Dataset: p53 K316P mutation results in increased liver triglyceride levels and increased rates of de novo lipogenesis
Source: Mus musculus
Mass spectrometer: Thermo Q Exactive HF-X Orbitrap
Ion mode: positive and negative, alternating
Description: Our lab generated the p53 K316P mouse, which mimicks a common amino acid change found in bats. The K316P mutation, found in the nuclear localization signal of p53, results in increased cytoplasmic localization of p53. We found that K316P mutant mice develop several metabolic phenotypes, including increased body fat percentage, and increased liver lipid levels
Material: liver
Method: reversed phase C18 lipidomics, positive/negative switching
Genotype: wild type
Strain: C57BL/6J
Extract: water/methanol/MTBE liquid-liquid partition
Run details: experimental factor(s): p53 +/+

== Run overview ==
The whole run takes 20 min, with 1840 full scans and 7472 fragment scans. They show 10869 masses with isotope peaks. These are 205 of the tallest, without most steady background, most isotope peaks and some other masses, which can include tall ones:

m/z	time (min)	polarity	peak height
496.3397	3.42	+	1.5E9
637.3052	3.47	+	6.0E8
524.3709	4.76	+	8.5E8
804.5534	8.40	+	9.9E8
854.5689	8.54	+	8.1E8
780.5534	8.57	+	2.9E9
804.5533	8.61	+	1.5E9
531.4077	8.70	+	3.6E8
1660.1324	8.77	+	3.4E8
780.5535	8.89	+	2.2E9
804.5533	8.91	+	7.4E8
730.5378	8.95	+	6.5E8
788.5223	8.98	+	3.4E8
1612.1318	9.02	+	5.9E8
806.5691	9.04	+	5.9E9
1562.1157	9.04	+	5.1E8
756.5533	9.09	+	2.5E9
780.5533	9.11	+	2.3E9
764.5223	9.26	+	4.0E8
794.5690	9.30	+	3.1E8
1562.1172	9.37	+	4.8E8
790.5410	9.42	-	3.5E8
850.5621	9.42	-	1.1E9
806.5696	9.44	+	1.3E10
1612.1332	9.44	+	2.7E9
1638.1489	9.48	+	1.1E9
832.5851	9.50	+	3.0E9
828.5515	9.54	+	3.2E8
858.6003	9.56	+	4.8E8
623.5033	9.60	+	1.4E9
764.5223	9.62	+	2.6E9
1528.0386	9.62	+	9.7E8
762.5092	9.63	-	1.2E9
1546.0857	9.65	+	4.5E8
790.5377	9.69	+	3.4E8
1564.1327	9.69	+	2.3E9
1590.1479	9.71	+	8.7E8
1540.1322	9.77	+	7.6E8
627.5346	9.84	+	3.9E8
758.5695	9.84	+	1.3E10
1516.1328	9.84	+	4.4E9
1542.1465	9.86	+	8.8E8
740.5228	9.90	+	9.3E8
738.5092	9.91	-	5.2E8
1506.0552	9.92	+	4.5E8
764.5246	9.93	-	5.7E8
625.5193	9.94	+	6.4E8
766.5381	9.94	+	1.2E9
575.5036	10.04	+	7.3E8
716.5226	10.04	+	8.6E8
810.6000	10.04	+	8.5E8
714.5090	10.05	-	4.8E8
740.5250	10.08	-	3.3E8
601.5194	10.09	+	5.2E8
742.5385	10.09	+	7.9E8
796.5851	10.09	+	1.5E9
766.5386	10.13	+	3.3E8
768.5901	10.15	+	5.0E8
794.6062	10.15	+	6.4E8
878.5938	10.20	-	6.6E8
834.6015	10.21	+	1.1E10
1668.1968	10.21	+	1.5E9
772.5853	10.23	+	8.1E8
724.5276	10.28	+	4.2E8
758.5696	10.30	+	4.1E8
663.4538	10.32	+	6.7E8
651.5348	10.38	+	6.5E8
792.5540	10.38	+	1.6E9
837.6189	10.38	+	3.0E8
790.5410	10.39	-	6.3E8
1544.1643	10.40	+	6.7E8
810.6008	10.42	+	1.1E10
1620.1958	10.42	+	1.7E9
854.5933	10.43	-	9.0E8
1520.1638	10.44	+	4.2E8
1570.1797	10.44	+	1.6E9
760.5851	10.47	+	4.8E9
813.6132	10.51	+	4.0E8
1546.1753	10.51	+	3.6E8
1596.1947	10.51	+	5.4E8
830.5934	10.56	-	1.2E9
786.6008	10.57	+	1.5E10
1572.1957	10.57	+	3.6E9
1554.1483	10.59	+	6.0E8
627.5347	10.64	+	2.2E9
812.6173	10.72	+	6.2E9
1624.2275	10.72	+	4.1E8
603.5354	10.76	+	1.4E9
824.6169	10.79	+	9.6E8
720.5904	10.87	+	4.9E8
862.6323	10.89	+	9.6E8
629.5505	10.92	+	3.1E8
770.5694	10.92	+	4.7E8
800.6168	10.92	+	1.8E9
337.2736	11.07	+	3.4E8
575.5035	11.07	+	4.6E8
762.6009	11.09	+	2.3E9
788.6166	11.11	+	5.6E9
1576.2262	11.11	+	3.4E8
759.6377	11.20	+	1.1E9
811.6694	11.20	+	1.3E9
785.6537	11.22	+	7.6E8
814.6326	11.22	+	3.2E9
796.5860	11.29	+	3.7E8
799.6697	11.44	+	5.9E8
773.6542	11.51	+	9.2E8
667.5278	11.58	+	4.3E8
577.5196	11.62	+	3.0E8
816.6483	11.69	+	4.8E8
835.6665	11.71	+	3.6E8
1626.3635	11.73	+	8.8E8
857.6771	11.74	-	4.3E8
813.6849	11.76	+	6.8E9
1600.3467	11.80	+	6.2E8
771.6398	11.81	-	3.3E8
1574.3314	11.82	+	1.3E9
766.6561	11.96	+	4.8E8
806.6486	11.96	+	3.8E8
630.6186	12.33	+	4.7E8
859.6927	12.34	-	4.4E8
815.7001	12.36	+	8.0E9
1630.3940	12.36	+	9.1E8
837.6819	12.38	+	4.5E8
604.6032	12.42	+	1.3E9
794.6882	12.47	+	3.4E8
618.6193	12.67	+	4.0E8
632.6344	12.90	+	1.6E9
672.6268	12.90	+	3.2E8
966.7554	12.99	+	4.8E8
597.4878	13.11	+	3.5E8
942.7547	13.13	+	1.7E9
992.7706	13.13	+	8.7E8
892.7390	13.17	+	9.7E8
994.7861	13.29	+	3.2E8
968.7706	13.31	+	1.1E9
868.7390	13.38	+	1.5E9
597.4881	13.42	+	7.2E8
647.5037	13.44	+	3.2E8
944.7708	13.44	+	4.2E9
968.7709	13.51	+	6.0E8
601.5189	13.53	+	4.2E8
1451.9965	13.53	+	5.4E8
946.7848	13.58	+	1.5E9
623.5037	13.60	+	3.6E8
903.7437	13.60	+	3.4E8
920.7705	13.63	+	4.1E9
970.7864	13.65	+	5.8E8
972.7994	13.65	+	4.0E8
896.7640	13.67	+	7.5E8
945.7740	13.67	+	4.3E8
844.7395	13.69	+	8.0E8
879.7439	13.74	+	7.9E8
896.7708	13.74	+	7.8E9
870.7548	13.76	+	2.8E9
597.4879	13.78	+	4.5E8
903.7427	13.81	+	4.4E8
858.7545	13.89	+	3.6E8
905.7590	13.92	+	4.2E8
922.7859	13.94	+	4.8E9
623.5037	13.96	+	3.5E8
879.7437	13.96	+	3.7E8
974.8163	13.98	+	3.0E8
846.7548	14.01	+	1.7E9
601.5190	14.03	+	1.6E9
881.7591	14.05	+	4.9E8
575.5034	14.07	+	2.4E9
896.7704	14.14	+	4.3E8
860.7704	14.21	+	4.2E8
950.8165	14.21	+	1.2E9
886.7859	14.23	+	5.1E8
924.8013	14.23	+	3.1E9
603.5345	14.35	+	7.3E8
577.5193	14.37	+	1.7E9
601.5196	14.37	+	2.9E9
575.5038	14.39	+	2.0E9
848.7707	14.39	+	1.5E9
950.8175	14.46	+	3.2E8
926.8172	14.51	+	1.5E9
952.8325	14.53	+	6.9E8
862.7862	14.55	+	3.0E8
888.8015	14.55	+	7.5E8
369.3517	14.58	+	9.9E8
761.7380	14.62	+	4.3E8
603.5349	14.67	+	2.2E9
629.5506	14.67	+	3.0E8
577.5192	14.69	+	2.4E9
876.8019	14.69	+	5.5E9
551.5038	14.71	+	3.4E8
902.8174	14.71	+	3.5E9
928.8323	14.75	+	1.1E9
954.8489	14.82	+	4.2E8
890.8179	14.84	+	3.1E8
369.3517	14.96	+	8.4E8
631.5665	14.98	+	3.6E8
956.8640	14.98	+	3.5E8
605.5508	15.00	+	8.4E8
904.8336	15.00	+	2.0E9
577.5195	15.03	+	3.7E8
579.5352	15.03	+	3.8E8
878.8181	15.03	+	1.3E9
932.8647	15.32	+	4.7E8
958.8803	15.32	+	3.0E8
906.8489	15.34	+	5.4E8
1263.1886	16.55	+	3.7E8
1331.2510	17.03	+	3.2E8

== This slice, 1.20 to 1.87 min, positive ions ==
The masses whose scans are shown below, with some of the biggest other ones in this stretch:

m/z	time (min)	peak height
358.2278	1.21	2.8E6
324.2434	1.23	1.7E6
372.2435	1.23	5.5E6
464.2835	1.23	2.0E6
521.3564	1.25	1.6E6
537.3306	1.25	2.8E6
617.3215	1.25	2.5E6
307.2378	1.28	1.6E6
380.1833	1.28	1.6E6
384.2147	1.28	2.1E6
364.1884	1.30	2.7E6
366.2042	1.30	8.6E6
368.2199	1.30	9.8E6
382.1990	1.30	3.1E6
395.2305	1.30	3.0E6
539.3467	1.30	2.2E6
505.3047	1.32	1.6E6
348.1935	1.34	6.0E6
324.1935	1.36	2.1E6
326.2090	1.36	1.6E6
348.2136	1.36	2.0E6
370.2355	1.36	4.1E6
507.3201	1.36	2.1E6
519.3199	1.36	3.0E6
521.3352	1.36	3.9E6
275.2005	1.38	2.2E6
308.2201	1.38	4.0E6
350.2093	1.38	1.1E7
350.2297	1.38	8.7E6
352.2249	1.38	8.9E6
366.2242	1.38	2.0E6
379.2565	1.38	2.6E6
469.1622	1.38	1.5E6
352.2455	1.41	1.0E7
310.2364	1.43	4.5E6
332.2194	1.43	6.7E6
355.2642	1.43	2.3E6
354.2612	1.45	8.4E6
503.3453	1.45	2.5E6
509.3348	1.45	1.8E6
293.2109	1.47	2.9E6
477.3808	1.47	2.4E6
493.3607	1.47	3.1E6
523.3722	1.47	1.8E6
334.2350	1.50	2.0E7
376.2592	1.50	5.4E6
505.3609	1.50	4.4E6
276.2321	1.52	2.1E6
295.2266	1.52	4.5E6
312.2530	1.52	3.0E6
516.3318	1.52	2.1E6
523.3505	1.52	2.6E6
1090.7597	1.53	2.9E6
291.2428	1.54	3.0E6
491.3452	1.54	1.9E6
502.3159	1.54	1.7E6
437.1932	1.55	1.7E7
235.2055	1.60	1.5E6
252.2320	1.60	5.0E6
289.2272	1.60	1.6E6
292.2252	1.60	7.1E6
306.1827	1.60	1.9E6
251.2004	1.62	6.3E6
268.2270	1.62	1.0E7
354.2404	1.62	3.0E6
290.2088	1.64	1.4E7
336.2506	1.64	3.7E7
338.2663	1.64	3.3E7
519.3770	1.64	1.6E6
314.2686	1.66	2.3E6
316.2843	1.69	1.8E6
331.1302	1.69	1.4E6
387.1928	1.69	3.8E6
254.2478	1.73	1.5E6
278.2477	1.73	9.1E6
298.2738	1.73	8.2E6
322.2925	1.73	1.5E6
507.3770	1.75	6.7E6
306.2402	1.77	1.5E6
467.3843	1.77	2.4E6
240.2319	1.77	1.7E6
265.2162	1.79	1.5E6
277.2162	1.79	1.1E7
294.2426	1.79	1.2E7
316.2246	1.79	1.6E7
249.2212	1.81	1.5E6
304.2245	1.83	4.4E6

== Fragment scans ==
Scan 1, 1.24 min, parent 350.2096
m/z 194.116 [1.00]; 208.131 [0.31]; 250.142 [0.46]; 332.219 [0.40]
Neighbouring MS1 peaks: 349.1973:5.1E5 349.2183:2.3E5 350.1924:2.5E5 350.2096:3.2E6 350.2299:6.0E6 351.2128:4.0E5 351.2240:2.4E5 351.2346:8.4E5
Tentative composition C18H33KNO3+. Another ion of the same compound would help confirm this. The spectrum may be mixed.

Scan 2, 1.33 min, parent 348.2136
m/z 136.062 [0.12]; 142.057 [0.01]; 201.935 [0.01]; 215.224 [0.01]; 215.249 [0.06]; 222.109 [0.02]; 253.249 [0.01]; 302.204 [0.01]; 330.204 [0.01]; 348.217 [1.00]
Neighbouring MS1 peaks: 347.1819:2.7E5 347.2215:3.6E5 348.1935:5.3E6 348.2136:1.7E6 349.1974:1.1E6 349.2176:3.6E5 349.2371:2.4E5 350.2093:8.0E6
Tentative composition C18H31NNaO4+. Another ion of the same compound would help confirm this. The spectrum may be mixed.

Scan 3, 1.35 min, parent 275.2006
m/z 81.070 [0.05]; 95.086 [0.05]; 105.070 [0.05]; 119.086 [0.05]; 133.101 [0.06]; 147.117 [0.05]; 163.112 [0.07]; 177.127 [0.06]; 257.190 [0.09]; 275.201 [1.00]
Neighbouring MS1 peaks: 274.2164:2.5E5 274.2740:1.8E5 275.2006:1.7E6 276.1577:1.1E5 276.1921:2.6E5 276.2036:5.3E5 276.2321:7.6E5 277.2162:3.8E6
Composition C18H27O2+; not identified further. Confidence 1.00.
Peaks: m/z 275.201 C18H27O2+ precursor | m/z 177.127 C12H17O+ | m/z 163.112 C11H15O+ | m/z 147.117 C11H15+ | m/z 133.101 C10H13+ | m/z 119.086 C9H11+ | m/z 105.070 C8H9+ | m/z 95.086 C7H11+ | m/z 81.070 C6H9+
Chance of each structure for C18H28O3 [M+H-H2O]+: FA 18:4+1O, CCC=CCC1C(=O)C=CC1CCCCCCCC(=O)O, p=0.12 | 10-OPDA, CCC=CCC1C=CC(=O)C1CCCCCCCC(=O)O, p=0.03 | not listed, p=0.85

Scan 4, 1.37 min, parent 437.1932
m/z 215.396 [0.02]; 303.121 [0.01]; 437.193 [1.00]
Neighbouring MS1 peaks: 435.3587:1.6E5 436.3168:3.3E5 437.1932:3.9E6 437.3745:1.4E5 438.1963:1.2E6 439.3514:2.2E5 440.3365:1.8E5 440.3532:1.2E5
Tentative composition C24H30NaO6+. A better scan would help confirm this.

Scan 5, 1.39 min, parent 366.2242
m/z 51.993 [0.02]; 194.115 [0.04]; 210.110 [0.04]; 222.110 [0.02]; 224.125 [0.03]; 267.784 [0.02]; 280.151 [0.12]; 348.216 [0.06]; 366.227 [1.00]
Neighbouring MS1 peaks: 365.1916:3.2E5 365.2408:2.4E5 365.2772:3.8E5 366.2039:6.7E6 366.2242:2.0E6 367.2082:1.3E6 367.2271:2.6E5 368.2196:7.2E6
Ion C18H33NNaO5+, likely [M+Na]+ of C18H33NO5; structure open. The spectrum may be mixed.

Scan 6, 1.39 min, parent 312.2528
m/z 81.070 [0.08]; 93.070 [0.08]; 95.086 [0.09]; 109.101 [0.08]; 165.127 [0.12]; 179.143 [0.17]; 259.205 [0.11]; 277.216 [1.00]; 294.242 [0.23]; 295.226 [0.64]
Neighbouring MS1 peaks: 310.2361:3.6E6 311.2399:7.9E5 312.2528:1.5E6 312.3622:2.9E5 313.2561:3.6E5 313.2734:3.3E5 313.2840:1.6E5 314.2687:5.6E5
Composition C18H34NO3+; not identified further.

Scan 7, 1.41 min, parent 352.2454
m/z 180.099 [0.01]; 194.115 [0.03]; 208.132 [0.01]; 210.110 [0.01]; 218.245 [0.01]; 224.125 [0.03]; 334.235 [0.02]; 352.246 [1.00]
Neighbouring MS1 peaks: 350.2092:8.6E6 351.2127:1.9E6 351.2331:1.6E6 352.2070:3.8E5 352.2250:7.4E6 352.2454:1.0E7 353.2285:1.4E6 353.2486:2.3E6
Tentative composition C18H35NNaO4+. Another ion of the same compound would help confirm this.

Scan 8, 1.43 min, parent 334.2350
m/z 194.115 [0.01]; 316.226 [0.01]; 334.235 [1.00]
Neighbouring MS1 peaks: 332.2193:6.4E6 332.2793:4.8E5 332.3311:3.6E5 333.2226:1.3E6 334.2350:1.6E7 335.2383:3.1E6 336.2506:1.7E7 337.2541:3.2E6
Appears at about the same time as scan 6, and together they fit one molecule, C18H33NO3, as [M+H]+ there and [M+Na]+ here. That would make the ion C18H33NNaO3+.
Peaks: m/z 334.235 C18H33NNaO3+ precursor | m/z 316.226 C18H31NNaO2+ | m/z 194.115 C9H17NNaO2+

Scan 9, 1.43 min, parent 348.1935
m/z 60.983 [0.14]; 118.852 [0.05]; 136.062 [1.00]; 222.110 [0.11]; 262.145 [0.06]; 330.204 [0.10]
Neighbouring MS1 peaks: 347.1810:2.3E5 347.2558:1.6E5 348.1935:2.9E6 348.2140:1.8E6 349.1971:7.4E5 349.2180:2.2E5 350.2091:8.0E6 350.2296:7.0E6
Composition C18H31KNO3+; not identified further. Another ion of the same compound would help confirm this.

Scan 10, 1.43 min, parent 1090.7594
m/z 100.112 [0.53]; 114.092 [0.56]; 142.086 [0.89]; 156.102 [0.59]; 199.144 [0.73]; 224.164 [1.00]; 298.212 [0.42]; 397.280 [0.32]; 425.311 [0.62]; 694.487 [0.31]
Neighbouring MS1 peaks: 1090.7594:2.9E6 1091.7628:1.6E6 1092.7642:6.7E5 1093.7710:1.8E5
Ion C55H100N11O11+, likely [M+H]+ of C55H99N11O11; structure open. Confidence 0.78.
Peaks: m/z 224.164 C11H20N4O+• | m/z 199.144 C10H19N2O2+ | m/z 156.102 C8H14NO2+ | m/z 142.086 C7H12NO2+ | m/z 114.092 C6H12NO+ | m/z 100.112 C6H14N+
Chance of each structure for C55H99N11O11 [M+H]+: CCC1NC(=O)CN(C)C(=O)C(C(C)C)N(C)C(=O)C(CC(C)C)N(C)C(=O)C(CC(C)C)N(C)C(=O)C(C)NC(=O)C(C)NC(=O)C(CC(C)C)N(C)C(=O)C(C(C)C)NC(=O)C(CC(C)C)N(C)C(=O)CN(C)C1=O, p=0.17 | not listed, p=0.83

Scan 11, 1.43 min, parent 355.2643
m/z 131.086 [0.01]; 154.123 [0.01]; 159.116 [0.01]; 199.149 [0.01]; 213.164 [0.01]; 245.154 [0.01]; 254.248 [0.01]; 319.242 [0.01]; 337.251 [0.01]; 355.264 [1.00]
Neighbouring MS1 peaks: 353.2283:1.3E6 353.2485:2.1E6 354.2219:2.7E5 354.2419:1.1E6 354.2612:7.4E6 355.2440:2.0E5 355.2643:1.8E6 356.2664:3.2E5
Composition C24H35O2+; not identified further. A better scan would help confirm this. Confidence 0.97.
Peaks: m/z 355.264 C24H35O2+ precursor | m/z 245.154 C16H21O2+ | m/z 213.164 C16H21+ | m/z 199.149 C15H19+ | m/z 159.116 C12H15+ | m/z 131.086 C10H11+
Chance of each structure for C24H38O4 [M+H-2H2O]+: Apocholic acid, CC(CCC(=O)O)C1CCC2=C3CCC4CC(O)CCC4(C)C3CC(O)C21C, p=0.29 | CC(CCC(=O)O)C1CCC2C3C(O)CC4CCC=CC4(C)C3CC(O)C12C, p=0.09 | not listed, p=0.62

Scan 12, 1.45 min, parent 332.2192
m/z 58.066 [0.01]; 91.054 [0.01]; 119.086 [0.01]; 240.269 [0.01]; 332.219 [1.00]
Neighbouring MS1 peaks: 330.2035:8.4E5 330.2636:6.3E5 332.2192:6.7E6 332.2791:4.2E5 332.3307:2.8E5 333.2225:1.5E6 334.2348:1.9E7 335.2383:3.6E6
Composition C18H31NNaO3+; not identified further. Another ion of the same compound would help confirm this. Confidence 0.98.
Peaks: m/z 332.219 C18H31NNaO3+ precursor | m/z 119.086 C9H11+ | m/z 91.054 C7H7+ | m/z 58.066 C3H8N+

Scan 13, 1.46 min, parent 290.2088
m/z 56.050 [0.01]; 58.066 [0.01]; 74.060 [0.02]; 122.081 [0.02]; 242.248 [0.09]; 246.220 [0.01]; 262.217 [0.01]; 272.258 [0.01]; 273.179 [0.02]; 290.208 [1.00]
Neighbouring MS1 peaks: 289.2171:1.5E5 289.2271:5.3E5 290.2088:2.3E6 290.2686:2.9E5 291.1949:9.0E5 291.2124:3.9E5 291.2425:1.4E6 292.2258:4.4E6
Composition C16H29NNaO2+; not identified further. Another ion of the same compound would help confirm this.

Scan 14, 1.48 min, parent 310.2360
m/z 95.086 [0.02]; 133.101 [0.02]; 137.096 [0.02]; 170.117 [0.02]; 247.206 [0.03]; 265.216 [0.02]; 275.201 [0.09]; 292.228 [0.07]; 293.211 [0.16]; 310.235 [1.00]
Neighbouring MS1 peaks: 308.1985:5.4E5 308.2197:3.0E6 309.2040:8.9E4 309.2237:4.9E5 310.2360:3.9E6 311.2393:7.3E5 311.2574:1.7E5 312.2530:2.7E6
Comes out with scan 12, and the two masses fit one molecule, C18H31NO3, as [M+Na]+ there and [M+H]+ here. Going by this scan only: Neutral losses: NH3 to 293.211, H2O + NH3 to 275.201, CH3NO to 265.216. Small ions: 95.086 C7H11+. No confident formula. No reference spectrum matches.

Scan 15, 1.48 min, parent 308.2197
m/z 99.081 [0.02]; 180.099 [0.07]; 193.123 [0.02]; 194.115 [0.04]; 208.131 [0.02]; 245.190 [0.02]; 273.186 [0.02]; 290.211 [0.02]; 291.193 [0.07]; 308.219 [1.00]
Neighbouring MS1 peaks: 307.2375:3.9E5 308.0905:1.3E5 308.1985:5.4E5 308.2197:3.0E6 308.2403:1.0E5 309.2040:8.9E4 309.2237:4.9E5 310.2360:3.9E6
Composition C16H31NNaO3+; not identified further. Another ion of the same compound would help confirm this. Confidence 0.95.
Peaks: m/z 308.219 C16H31NNaO3+ precursor | m/z 291.193 C16H28NaO3+ | m/z 208.131 C10H19NNaO2+ | m/z 194.115 C9H17NNaO2+ | m/z 180.099 C8H15NNaO2+ | m/z 99.081 C6H11O+

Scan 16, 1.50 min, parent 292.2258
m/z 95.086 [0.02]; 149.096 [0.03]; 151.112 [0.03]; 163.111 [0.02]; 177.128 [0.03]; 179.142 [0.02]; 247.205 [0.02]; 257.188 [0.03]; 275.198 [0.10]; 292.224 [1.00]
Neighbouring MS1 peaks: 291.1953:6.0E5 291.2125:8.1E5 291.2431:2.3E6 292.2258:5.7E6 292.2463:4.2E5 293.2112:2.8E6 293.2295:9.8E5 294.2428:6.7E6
Neutral losses: H2O + NH3 to 257.188, CH3NO to 247.205. Small ions: 151.112 C10H15O+, 95.086 C7H11+. No confident formula. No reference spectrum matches.

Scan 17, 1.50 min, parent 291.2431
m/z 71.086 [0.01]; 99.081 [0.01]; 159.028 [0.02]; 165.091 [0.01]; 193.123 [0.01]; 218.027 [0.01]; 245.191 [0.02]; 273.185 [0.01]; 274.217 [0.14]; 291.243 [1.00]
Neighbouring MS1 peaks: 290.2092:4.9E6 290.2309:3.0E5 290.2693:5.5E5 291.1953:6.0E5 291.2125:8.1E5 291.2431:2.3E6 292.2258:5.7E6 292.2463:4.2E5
Level 4: C18H30N2O | [M+H]+.
Peaks: m/z 291.243 C18H31N2O+ precursor | m/z 274.217 C18H28NO+ | m/z 245.191 C17H25O+ | m/z 99.081 C6H11O+ | m/z 71.086 C5H11+

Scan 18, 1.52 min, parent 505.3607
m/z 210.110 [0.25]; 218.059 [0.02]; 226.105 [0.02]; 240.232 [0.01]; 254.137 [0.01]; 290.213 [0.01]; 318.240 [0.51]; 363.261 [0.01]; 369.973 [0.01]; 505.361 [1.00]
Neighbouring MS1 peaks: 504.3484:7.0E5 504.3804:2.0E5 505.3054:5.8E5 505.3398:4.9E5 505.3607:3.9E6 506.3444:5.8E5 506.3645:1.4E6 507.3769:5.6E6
Tentative composition C27H50N2NaO5+. Confidence 0.58.
Peaks: m/z 505.361 C27H50N2NaO5+ precursor | m/z 210.110 C9H17NNaO3+

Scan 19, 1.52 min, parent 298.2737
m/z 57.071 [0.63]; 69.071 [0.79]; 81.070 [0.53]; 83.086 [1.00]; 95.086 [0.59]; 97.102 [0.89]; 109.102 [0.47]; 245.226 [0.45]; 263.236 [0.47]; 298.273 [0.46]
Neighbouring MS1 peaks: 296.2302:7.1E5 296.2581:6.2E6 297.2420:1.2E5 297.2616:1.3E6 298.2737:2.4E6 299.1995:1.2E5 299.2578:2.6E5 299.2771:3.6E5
Composition C18H36NO2+; not identified further. Confidence 1.00.
Peaks: m/z 298.273 C18H36NO2+ precursor | m/z 109.102 C8H13+ | m/z 97.102 C7H13+ | m/z 95.086 C7H11+ | m/z 83.086 C6H11+ | m/z 81.070 C6H9+ | m/z 69.071 C5H9+ | m/z 57.071 C4H9+

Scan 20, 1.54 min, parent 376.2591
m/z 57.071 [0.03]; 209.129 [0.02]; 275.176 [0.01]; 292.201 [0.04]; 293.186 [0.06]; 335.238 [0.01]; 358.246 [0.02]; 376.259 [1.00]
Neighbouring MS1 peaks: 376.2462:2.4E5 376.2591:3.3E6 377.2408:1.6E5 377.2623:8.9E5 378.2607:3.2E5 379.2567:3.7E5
Tentative composition C21H34N3O3+.

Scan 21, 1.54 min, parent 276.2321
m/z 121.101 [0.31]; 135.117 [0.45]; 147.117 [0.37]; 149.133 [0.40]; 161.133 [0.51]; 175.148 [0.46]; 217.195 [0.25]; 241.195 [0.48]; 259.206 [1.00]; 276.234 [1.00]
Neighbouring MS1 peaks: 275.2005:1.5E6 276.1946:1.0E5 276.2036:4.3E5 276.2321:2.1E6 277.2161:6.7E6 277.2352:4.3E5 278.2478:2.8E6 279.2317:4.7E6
Composition C18H30NO+; not identified further. Confidence 0.98.
Peaks: m/z 276.234 C18H30NO+ precursor | m/z 259.206 C18H27O+ | m/z 241.195 C18H25+ | m/z 217.195 C16H25+ | m/z 175.148 C13H19+ | m/z 161.133 C12H17+ | m/z 149.133 C11H17+ | m/z 147.117 C11H15+ | m/z 135.117 C10H15+ | m/z 121.101 C9H13+

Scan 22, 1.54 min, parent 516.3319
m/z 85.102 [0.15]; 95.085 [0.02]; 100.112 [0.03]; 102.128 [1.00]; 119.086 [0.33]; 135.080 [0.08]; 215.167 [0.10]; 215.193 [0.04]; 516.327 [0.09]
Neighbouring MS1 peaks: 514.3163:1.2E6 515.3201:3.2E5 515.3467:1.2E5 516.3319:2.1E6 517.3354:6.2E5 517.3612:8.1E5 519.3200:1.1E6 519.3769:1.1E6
The ion is best explained as C30H46NO6+.
Peaks: m/z 215.167 C15H21N+• | m/z 135.080 C9H11O+ | m/z 119.086 C9H11+ | m/z 102.128 C6H16N+ | m/z 85.102 C6H13+

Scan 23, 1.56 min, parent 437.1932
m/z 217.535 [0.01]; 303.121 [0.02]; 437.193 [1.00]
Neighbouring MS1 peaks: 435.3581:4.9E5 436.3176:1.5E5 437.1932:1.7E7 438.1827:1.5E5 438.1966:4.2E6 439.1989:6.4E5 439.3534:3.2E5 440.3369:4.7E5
Tentative composition C24H30NaO6+. A better scan would help confirm this. Confidence 0.88.
Peaks: m/z 437.193 C24H30NaO6+ precursor | m/z 303.121 C15H20NaO5+

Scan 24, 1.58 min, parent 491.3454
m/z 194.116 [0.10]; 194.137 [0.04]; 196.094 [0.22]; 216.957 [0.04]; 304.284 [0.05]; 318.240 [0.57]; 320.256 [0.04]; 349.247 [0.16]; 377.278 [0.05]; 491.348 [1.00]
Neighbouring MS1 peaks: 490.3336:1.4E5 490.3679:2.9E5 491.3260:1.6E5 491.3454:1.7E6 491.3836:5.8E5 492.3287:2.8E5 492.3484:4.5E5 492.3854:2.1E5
No confident formula. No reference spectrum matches.

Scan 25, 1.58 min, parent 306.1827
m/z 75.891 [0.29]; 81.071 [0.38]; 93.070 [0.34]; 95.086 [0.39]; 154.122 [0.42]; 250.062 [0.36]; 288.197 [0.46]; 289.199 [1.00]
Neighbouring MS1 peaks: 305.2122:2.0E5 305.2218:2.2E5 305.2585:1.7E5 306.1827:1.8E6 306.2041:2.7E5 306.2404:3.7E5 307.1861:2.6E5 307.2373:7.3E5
Elutes with scan 13, and together they fit one molecule, C16H29NO2, as [M+Na]+ there and [M+K]+ here. The ion is then C16H29KNO2+.

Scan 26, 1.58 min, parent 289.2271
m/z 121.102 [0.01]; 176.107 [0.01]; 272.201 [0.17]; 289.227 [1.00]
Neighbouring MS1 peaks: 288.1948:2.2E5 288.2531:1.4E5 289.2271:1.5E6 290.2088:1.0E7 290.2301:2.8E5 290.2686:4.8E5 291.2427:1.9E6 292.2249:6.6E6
Composition C18H29N2O+; not identified further. Confidence 0.94.
Peaks: m/z 289.227 C18H29N2O+ precursor | m/z 272.201 C18H26NO+

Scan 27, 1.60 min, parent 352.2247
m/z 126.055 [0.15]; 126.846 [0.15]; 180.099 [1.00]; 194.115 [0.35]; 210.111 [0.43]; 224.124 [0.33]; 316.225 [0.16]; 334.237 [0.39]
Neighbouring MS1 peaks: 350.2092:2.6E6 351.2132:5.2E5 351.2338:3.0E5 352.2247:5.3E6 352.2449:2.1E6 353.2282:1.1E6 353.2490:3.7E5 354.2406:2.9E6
Composition C18H35KNO3+; not identified further. Another ion of the same compound would help confirm this.

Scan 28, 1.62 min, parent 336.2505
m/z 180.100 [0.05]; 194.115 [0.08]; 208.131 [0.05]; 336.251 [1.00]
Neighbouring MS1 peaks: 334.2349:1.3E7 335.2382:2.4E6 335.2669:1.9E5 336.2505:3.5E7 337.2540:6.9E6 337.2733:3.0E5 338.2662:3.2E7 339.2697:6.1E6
Composition C18H35NNaO3+; not identified further. Another ion of the same compound would help confirm this. Confidence 0.98.
Peaks: m/z 336.251 C18H35NNaO3+ precursor | m/z 208.131 C10H19NNaO2+ | m/z 194.115 C9H17NNaO2+ | m/z 180.100 C8H15NNaO2+

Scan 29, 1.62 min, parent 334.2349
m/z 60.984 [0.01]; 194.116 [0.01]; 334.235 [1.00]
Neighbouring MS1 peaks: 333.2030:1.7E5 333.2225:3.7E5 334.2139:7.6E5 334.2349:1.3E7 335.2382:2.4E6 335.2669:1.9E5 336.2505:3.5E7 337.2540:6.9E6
This mass peaks at the same time as that of scan 6, and the two masses fit one molecule, C18H33NO3, as [M+H]+ there and [M+Na]+ here. That would make the ion C18H33NNaO3+.
Peaks: m/z 334.235 C18H33NNaO3+ precursor | m/z 194.116 C9H17NNaO2+

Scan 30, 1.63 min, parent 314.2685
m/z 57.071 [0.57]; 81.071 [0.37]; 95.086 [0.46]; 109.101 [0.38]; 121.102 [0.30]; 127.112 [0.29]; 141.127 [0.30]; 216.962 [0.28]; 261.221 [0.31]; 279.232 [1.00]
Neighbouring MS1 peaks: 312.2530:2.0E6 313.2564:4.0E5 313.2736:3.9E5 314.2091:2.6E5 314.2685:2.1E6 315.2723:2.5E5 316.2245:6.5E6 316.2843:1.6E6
Composition C18H36NO3+; not identified further. Confidence 1.00.
Peaks: m/z 141.127 C9H17O+ | m/z 127.112 C8H15O+ | m/z 121.102 C9H13+ | m/z 109.101 C8H13+ | m/z 95.086 C7H11+ | m/z 81.071 C6H9+ | m/z 57.071 C4H9+

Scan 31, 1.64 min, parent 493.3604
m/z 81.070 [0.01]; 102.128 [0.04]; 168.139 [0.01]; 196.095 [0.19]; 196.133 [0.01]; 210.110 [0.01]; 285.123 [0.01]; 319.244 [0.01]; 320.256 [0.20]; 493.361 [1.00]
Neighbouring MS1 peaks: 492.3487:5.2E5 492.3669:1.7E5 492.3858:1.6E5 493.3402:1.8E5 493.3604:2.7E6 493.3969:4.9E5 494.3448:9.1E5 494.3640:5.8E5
Small ions: 168.139 C10H18NO+, 102.128 C6H16N+. No confident formula. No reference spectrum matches.

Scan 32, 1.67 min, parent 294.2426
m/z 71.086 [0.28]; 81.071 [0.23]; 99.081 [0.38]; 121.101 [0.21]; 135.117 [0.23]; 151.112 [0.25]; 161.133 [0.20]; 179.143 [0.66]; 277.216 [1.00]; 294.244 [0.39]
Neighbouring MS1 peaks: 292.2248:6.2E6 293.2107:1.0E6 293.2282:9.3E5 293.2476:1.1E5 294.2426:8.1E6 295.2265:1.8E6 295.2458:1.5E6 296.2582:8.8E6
Tentatively the lipid FA 18:3;O amide (C18H31NO2, [M+H]+). Confidence 0.51.
Peaks: m/z 294.244 C18H32NO2+ precursor | m/z 277.216 C18H29O2+ | m/z 179.143 C12H19O+ | m/z 161.133 C12H17+ | m/z 151.112 C10H15O+ | m/z 135.117 C10H15+ | m/z 121.101 C9H13+ | m/z 99.081 C6H11O+ | m/z 81.071 C6H9+ | m/z 71.086 C5H11+

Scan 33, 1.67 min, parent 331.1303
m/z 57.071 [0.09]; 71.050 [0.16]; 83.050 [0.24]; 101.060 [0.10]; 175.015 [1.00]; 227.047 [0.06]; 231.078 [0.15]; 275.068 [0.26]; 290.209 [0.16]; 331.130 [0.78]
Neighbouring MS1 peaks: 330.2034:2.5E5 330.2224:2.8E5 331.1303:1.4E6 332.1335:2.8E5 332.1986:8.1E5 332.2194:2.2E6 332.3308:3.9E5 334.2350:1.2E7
Neutral losses: C4H8 to 275.068. Small ions: 101.060 C5H9O2+, 83.050 C5H7O+, 71.050 C4H7O+, 57.071 C4H9+. No confident formula. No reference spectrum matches.

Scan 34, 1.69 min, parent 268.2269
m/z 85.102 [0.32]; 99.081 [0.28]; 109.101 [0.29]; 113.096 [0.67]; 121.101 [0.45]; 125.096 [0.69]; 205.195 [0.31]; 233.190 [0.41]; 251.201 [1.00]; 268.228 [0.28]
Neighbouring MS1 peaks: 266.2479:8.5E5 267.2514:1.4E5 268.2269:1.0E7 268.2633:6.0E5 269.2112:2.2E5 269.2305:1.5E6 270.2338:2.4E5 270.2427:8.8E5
This mass peaks at the same time as that of scan 13, and the two masses fit one molecule, C16H29NO2, as [M+Na]+ there and [M+H]+ here. So this ion is probably C16H30NO2+.
Peaks: m/z 268.228 C16H30NO2+ precursor | m/z 251.201 C16H27O2+ | m/z 233.190 C16H25O+ | m/z 205.195 C15H25+ | m/z 125.096 C8H13O+ | m/z 121.101 C9H13+ | m/z 113.096 C7H13O+ | m/z 109.101 C8H13+ | m/z 99.081 C6H11O+ | m/z 85.102 C6H13+

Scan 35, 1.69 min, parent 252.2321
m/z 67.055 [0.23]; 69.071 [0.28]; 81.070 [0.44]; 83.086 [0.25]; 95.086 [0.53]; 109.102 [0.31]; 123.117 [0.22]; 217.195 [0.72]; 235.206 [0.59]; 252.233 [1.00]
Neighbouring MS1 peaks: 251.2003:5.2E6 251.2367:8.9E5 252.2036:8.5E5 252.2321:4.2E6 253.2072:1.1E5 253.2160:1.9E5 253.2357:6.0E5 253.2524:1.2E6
Ion C16H30NO+, likely [M+H]+ of C16H29NO; structure open. Confidence 0.80.
Peaks: m/z 252.233 C16H30NO+ precursor | m/z 235.206 C16H27O+ | m/z 217.195 C16H25+ | m/z 123.117 C9H15+ | m/z 109.102 C8H13+ | m/z 95.086 C7H11+ | m/z 83.086 C6H11+ | m/z 81.070 C6H9+ | m/z 69.071 C5H9+ | m/z 67.055 C5H7+

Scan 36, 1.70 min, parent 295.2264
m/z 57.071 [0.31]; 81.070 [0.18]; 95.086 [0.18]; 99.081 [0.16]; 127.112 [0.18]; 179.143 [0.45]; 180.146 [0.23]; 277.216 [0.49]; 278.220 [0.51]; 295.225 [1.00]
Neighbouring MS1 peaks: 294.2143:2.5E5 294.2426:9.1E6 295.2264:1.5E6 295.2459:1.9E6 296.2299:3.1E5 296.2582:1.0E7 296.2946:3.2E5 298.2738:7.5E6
This mass peaks at the same time as that of scan 6, and the two masses fit one molecule, C18H33NO3, as [M+H]+ there and [M+H-NH3]+ here. From this scan alone: Neutral losses: H2O to 277.216. Small ions: 127.112 C8H15O+, 99.081 C6H11O+, 95.086 C7H11+, 81.070 C6H9+, 57.071 C4H9+. No confident formula. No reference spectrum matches. The spectrum may be mixed.

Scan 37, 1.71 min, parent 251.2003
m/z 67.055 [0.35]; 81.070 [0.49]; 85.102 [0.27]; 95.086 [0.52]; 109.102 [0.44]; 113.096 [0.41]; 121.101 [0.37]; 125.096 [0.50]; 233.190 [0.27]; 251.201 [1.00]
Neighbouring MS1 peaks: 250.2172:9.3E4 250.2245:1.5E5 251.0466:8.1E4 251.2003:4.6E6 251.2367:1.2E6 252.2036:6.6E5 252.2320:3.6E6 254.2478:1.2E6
Composition C16H27O2+; not identified further. Confidence 1.00.
Peaks: m/z 251.201 C16H27O2+ precursor | m/z 233.190 C16H25O+ | m/z 125.096 C8H13O+ | m/z 121.101 C9H13+ | m/z 113.096 C7H13O+ | m/z 109.102 C8H13+ | m/z 95.086 C7H11+ | m/z 85.102 C6H13+ | m/z 81.070 C6H9+ | m/z 67.055 C5H7+

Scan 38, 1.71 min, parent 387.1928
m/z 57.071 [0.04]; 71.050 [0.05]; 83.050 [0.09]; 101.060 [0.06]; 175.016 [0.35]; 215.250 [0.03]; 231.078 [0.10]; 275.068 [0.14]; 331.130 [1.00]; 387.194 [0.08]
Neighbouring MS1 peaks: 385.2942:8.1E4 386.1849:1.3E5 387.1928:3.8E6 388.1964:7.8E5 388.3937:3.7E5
Tentative composition C21H27N2O5+. Confidence 0.75.
Peaks: m/z 387.194 C21H27N2O5+ precursor | m/z 331.130 C17H19N2O5+ | m/z 275.068 C13H11N2O5+ | m/z 231.078 C12H11N2O3+ | m/z 101.060 C5H9O2+ | m/z 83.050 C5H7O+ | m/z 71.050 C4H7O+ | m/z 57.071 C4H9+

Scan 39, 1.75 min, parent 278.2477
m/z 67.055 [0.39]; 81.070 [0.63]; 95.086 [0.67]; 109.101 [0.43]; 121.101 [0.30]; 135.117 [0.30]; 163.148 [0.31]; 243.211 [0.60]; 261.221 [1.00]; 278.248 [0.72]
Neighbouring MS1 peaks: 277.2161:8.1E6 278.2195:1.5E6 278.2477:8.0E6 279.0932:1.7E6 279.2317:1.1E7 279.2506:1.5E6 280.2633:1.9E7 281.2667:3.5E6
Elutes with scan 30, and together they fit one molecule, C18H35NO3, as [M+H]+ there and [M+H-2H2O]+ here. The ion is then C18H32NO+.
Peaks: m/z 278.248 C18H32NO+ precursor | m/z 163.148 C12H19+ | m/z 135.117 C10H15+ | m/z 121.101 C9H13+ | m/z 109.101 C8H13+ | m/z 95.086 C7H11+ | m/z 81.070 C6H9+ | m/z 67.055 C5H7+

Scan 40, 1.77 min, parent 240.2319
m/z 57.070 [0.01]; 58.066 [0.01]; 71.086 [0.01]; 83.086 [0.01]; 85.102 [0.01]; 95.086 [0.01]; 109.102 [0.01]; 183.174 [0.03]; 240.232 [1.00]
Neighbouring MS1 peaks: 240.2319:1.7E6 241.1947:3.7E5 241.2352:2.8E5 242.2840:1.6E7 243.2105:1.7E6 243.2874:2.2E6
Composition C15H30NO+; not identified further. Confidence 1.00.
Peaks: m/z 240.232 C15H30NO+ precursor | m/z 183.174 C12H23O+ | m/z 109.102 C8H13+ | m/z 95.086 C7H11+ | m/z 85.102 C6H13+ | m/z 83.086 C6H11+ | m/z 71.086 C5H11+ | m/z 58.066 C3H8N+ | m/z 57.070 C4H9+
Chance of each structure: Lauric isopropanolamide, CCCCCCCCCCCC(=O)NCC(C)O as [M+H-H2O]+, p=0.15 | N-cyclopropyldodecanamide, CCCCCCCCCCCC(=O)NC1CC1 as [M+H]+, p=0.04 | N-(3-hydroxypropyl)dodecanamide, CCCCCCCCCCCC(=O)NCCCO as [M+H-H2O]+, p=0.04 | not listed, p=0.77

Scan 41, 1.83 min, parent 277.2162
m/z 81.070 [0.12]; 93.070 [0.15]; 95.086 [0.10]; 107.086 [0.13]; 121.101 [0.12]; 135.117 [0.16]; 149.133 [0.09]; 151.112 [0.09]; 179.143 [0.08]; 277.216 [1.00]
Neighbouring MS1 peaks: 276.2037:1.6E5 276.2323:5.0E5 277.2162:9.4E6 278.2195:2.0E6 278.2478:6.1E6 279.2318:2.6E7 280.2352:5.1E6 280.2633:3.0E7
Elutes with scan 32, and together they fit one molecule, C18H31NO2, as [M+H]+ there and [M+H-NH3]+ here. That would make the ion C18H29O2+.
Peaks: m/z 277.216 C18H29O2+ precursor | m/z 179.143 C12H19O+ | m/z 151.112 C10H15O+ | m/z 149.133 C11H17+ | m/z 135.117 C10H15+ | m/z 121.101 C9H13+ | m/z 107.086 C8H11+ | m/z 95.086 C7H11+ | m/z 93.070 C7H9+ | m/z 81.070 C6H9+

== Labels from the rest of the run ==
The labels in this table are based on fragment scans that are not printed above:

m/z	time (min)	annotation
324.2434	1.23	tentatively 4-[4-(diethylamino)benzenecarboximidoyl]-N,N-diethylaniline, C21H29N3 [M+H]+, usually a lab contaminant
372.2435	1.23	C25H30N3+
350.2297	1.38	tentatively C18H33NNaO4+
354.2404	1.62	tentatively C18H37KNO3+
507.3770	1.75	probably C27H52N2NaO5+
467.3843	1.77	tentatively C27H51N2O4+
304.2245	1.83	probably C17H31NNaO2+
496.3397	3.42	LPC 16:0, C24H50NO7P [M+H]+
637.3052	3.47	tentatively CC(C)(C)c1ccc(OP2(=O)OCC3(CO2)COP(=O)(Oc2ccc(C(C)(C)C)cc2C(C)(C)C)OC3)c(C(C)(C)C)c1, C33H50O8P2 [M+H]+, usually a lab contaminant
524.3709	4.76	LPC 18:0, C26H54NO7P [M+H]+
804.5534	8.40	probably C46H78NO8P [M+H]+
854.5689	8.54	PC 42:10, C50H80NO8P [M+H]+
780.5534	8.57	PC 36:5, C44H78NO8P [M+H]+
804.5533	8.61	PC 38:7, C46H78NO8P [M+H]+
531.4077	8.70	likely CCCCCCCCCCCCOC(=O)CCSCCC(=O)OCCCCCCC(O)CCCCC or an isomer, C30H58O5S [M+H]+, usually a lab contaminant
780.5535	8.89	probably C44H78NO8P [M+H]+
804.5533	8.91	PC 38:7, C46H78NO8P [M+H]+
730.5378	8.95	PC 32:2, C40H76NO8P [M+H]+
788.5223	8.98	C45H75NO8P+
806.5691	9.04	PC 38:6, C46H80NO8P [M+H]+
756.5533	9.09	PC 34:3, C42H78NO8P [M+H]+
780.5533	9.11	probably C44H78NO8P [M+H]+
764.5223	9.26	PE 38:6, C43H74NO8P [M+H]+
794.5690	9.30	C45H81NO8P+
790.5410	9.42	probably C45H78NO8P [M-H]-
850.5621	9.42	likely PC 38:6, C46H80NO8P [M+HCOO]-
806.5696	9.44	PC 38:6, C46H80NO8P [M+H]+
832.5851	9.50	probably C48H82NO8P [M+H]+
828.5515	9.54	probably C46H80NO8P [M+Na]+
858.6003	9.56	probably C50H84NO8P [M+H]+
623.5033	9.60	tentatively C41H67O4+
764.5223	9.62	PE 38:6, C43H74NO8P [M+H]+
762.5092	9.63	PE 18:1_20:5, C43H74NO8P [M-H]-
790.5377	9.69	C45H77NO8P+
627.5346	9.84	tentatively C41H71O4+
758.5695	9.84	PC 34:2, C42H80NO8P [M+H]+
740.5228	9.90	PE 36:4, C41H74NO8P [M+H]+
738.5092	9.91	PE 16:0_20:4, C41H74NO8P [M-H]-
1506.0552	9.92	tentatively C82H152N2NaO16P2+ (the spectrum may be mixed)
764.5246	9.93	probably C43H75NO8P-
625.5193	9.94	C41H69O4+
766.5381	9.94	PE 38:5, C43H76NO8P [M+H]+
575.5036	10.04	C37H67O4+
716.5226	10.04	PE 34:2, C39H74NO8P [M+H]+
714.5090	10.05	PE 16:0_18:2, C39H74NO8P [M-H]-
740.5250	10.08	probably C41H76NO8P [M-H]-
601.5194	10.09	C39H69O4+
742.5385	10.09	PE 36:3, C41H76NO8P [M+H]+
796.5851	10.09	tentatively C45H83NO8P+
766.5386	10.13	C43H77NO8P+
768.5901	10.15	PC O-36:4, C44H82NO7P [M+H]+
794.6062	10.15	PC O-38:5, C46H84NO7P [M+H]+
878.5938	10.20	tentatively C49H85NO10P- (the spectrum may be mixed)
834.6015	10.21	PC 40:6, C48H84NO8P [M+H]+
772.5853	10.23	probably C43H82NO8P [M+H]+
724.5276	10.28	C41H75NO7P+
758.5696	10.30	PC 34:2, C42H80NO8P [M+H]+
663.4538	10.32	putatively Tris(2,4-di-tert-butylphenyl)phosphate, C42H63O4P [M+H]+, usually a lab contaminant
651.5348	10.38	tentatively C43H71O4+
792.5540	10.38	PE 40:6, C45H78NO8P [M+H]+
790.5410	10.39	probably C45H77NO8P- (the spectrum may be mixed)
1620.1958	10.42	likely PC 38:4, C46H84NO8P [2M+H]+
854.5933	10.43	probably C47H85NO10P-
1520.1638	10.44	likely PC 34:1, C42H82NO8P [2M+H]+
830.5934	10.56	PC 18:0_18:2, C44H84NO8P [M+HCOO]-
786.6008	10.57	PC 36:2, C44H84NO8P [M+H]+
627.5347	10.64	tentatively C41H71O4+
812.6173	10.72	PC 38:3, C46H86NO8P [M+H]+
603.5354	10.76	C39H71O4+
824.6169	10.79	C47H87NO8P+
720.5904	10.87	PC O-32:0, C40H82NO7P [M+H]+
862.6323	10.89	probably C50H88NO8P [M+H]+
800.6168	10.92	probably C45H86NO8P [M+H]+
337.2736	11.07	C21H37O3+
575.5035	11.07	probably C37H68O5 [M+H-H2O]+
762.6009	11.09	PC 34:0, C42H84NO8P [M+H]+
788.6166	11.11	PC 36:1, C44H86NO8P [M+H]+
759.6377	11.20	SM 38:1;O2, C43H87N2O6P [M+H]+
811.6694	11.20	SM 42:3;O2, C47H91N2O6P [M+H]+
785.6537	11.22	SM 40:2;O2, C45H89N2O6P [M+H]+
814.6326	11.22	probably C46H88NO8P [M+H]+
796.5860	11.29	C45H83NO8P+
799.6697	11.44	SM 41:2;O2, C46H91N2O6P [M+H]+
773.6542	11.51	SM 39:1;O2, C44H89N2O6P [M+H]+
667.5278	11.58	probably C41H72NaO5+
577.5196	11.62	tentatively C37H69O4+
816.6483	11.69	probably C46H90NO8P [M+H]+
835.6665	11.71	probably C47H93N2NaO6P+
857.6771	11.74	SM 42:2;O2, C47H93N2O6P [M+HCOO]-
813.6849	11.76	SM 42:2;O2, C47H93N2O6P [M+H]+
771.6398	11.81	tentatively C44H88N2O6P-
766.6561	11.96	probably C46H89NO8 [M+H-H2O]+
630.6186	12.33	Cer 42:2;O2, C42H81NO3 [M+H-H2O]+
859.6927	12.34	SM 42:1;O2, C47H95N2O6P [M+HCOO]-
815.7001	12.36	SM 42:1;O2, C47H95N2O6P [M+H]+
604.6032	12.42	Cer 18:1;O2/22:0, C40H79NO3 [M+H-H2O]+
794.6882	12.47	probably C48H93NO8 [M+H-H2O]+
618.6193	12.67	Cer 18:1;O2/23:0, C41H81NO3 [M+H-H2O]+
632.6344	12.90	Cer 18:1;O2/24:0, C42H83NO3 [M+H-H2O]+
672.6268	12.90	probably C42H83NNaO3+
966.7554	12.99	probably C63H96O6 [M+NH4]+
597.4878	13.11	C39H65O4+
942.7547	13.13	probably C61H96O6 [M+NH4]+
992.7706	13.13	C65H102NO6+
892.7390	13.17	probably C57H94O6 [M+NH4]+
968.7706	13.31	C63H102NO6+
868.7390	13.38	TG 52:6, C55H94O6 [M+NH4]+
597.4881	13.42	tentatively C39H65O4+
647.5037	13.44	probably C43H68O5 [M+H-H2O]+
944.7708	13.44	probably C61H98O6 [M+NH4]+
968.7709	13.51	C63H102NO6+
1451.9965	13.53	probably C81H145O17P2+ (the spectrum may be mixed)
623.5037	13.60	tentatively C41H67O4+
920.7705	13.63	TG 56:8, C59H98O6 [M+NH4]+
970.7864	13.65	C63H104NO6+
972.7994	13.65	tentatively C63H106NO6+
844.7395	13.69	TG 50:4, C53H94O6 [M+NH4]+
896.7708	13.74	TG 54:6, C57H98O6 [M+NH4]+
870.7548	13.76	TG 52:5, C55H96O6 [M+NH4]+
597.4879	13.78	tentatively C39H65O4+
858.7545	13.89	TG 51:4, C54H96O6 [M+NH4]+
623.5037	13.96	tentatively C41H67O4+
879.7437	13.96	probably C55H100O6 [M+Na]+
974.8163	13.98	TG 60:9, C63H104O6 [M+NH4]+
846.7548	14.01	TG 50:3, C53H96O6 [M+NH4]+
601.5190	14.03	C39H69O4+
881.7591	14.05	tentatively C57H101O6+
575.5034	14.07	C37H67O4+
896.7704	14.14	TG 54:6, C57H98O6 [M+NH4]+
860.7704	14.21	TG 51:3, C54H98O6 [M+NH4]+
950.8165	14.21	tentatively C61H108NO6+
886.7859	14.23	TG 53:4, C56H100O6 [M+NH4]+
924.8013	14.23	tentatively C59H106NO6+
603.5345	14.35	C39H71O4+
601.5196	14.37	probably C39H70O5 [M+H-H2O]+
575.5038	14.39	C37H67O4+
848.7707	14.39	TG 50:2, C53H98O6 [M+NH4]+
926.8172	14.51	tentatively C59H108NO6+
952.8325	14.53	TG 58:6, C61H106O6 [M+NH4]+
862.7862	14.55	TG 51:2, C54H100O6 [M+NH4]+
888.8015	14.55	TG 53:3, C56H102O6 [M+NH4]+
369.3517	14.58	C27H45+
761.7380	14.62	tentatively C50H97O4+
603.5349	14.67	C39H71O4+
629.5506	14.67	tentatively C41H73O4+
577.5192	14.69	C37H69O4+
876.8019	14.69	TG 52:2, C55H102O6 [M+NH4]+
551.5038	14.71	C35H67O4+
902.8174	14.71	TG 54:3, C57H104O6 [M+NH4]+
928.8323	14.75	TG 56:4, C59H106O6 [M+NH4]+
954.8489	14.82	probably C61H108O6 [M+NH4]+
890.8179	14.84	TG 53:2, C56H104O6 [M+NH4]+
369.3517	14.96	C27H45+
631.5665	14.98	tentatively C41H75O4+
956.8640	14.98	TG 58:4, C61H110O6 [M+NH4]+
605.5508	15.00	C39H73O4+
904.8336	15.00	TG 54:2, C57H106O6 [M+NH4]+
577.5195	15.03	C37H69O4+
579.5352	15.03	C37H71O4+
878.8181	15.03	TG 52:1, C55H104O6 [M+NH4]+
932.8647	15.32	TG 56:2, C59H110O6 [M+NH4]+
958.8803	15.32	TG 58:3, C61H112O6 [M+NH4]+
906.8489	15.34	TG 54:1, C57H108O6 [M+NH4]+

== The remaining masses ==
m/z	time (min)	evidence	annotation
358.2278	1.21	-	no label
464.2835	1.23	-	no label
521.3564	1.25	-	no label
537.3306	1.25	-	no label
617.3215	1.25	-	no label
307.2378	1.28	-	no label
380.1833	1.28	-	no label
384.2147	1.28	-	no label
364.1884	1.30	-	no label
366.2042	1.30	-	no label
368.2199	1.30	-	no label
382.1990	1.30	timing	probably [M+K]+ of the molecule that gives 366.2242 (C18H33NO5)
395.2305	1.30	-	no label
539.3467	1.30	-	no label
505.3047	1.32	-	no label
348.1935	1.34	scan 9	probably C18H31KNO3+
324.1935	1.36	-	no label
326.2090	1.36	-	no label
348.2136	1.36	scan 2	tentatively C18H31NNaO4+ (the spectrum may be mixed)
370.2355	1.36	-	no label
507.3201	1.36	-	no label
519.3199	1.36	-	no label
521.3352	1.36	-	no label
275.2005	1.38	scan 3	C18H27O2+
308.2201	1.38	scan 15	probably C16H31NNaO3+
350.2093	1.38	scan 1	tentatively C18H33KNO3+ (the spectrum may be mixed)
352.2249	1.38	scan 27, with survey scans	probably an isotope peak of 350.2297, and not the ion that its scan alone suggests
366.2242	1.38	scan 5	probably C18H33NO5 [M+Na]+ (the spectrum may be mixed)
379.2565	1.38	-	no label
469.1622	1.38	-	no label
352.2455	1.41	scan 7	tentatively C18H35NNaO4+
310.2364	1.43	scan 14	no label
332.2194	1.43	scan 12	probably C18H31NNaO3+
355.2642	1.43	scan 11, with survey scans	probably an isotope peak of 354.2612, and not the ion that its scan alone suggests
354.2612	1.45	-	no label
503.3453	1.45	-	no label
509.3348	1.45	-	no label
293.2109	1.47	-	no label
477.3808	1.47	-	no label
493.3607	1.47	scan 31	no label
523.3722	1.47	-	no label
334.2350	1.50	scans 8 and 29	tentatively C18H33NNaO3+
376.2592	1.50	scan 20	tentatively C21H34N3O3+
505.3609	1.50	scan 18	tentatively C27H50N2NaO5+
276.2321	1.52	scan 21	C18H30NO+
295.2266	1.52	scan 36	no label
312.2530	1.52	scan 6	probably C18H34NO3+
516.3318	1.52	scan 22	C30H46NO6+
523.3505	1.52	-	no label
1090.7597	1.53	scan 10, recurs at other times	probably C55H99N11O11 [M+H]+ (perhaps background, or a peak's tail)
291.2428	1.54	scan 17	probably C18H30N2O [M+H]+
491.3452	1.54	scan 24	no label
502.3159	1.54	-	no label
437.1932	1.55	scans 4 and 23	tentatively C24H30NaO6+
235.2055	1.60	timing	probably [M+H-NH3]+ of the molecule that gives 252.2320 (C16H29NO)
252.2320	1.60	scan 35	probably C16H29NO [M+H]+
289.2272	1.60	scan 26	C18H29N2O+
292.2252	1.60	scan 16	no label
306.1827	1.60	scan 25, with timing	probably [M+K]+ of the molecule that gives 290.2088 (C16H29NO2)
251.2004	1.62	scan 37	C16H27O2+
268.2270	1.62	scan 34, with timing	probably [M+H]+ of the molecule that gives 290.2088 (C16H29NO2)
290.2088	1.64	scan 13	probably C16H29NNaO2+, which with 268.2270 and 306.1827 fits [M+Na]+ of C16H29NO2
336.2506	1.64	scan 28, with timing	probably [M+Na]+ of the molecule that gives 314.2686 (C18H35NO3)
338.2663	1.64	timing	probably [M+Na]+ of the molecule that gives 354.2404 (tentatively C18H37NO3)
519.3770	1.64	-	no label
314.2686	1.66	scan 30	C18H36NO3+, which with 336.2506 and 278.2477 fits [M+H]+ of C18H35NO3
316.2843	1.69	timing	probably [M+H]+ of the molecule that gives 354.2404 (tentatively C18H37NO3)
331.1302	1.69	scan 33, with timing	probably an in-source fragment of the molecule that gives 387.1928 (tentatively C21H27N2O5+)
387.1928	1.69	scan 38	tentatively C21H27N2O5+
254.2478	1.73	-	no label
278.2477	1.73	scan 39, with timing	probably [M+H-2H2O]+ of the molecule that gives 314.2686 (C18H35NO3)
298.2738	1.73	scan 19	C18H36NO2+
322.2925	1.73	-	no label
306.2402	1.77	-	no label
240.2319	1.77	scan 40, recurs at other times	C15H30NO+ (perhaps background, or a peak's tail)
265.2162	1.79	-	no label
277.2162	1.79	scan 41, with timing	probably [M+H-NH3]+ of the molecule that gives 294.2426 (tentatively FA 18:3;O amide)
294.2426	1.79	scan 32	tentatively FA 18:3;O amide, C18H31NO2 [M+H]+
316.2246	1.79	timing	probably [M+Na]+ of the molecule that gives 294.2426 (tentatively FA 18:3;O amide)
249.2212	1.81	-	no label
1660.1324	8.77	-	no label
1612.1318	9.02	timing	probably [2M+H]+ of the molecule that gives 806.5691 (PC 38:6)
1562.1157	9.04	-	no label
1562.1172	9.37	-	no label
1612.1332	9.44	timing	probably [2M+H]+ of the molecule that gives 806.5696 (PC 38:6)
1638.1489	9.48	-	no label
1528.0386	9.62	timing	probably [2M+H]+ of the molecule that gives 764.5223 (PE 38:6)
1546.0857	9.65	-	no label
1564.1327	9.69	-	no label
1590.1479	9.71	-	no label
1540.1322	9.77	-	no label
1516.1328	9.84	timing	probably [2M+H]+ of the molecule that gives 758.5695 (PC 34:2)
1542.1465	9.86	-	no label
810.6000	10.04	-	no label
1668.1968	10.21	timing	probably [2M+H]+ of the molecule that gives 834.6015 (PC 40:6)
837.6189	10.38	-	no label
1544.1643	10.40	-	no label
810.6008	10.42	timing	probably [M+H]+ of the molecule that gives 1620.1958 (likely PC 38:4)
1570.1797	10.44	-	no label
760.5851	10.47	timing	probably [M+H]+ of the molecule that gives 1520.1638 (likely PC 34:1)
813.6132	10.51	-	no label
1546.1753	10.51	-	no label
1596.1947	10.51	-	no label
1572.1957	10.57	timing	probably [2M+H]+ of the molecule that gives 786.6008 (PC 36:2)
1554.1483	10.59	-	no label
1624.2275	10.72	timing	probably [2M+H]+ of the molecule that gives 812.6173 (PC 38:3)
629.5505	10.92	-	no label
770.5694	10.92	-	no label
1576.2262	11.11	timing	probably [2M+H]+ of the molecule that gives 788.6166 (PC 36:1)
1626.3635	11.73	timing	probably [2M+H]+ of the molecule that gives 813.6849 (SM 42:2;O2)
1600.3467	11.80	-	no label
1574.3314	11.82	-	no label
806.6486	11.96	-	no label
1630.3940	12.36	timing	probably [2M+H]+ of the molecule that gives 815.7001 (SM 42:1;O2)
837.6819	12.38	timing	probably [M+Na]+ of the molecule that gives 815.7001 (SM 42:1;O2)
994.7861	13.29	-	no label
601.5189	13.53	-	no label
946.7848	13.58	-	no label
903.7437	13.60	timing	probably [M+H]+ of the molecule that gives 920.7705 (TG 56:8)
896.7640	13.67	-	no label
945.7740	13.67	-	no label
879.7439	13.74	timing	probably [M+H]+ of the molecule that gives 896.7708 (TG 54:6)
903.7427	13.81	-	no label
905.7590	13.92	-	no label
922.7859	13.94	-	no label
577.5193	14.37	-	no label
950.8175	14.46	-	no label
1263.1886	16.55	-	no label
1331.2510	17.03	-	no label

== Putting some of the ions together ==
- At 1.38 min, 2 masses probably come from one molecule, C18H33NO5: 366.2242 [M+Na]+ and 382.1990 [M+K]+.
- At 1.60 min, 2 masses probably come from one molecule, C16H29NO: 252.2320 [M+H]+ and 235.2055 [M+H-NH3]+.
- At 1.62 min, 3 masses probably come from one molecule, C18H37NO3: 354.2404 [M+K]+, 316.2843 [M+H]+ and 338.2663 [M+Na]+.
- At 1.64 min, 3 masses probably come from one molecule, C16H29NO2: 290.2088 [M+Na]+, 268.2270 [M+H]+ and 306.1827 [M+K]+.
- At 1.66 min, 3 masses probably come from one molecule, C18H35NO3: 314.2686 [M+H]+, 336.2506 [M+Na]+ and 278.2477 [M+H-2H2O]+.
- At 1.79 min, 3 masses probably come from one molecule, tentatively FA 18:3;O amide (C18H31NO2): 294.2426 [M+H]+, 316.2246 [M+Na]+ and 277.2162 [M+H-NH3]+.
- At 9.04 min, 2 masses probably come from one molecule, PC 38:6 (C46H80NO8P): 806.5691 [M+H]+ and 1612.1318 [2M+H]+.
- At 9.44 min, 2 masses probably come from one molecule, PC 38:6 (C46H80NO8P): 806.5696 [M+H]+ and 1612.1332 [2M+H]+.
- At 9.62 min, 2 masses probably come from one molecule, PE 38:6 (C43H74NO8P): 764.5223 [M+H]+ and 1528.0386 [2M+H]+.
- At 9.84 min, 2 masses probably come from one molecule, PC 34:2 (C42H80NO8P): 758.5695 [M+H]+ and 1516.1328 [2M+H]+.
- At 10.21 min, 2 masses probably come from one molecule, PC 40:6 (C48H84NO8P): 834.6015 [M+H]+ and 1668.1968 [2M+H]+.
- At 10.42 min, 2 masses probably come from one molecule, likely PC 38:4 (C46H84NO8P): 1620.1958 [2M+H]+ and 810.6008 [M+H]+.
- At 10.44 min, 2 masses probably come from one molecule, likely PC 34:1 (C42H82NO8P): 1520.1638 [2M+H]+ and 760.5851 [M+H]+.
- At 10.57 min, 2 masses probably come from one molecule, PC 36:2 (C44H84NO8P): 786.6008 [M+H]+ and 1572.1957 [2M+H]+.
- At 10.72 min, 2 masses probably come from one molecule, PC 38:3 (C46H86NO8P): 812.6173 [M+H]+ and 1624.2275 [2M+H]+.
- At 11.11 min, 2 masses probably come from one molecule, PC 36:1 (C44H86NO8P): 788.6166 [M+H]+ and 1576.2262 [2M+H]+.
- At 11.76 min, 2 masses probably come from one molecule, SM 42:2;O2 (C47H93N2O6P): 813.6849 [M+H]+ and 1626.3635 [2M+H]+.
- At 12.36 min, 3 masses probably come from one molecule, SM 42:1;O2 (C47H95N2O6P): 815.7001 [M+H]+, 837.6819 [M+Na]+ and 1630.3940 [2M+H]+.
- At 13.63 min, 2 masses probably come from one molecule, TG 56:8 (C59H98O6): 920.7705 [M+NH4]+ and 903.7437 [M+H]+.
- At 13.74 min, 2 masses probably come from one molecule, TG 54:6 (C57H98O6): 896.7708 [M+NH4]+ and 879.7439 [M+H]+.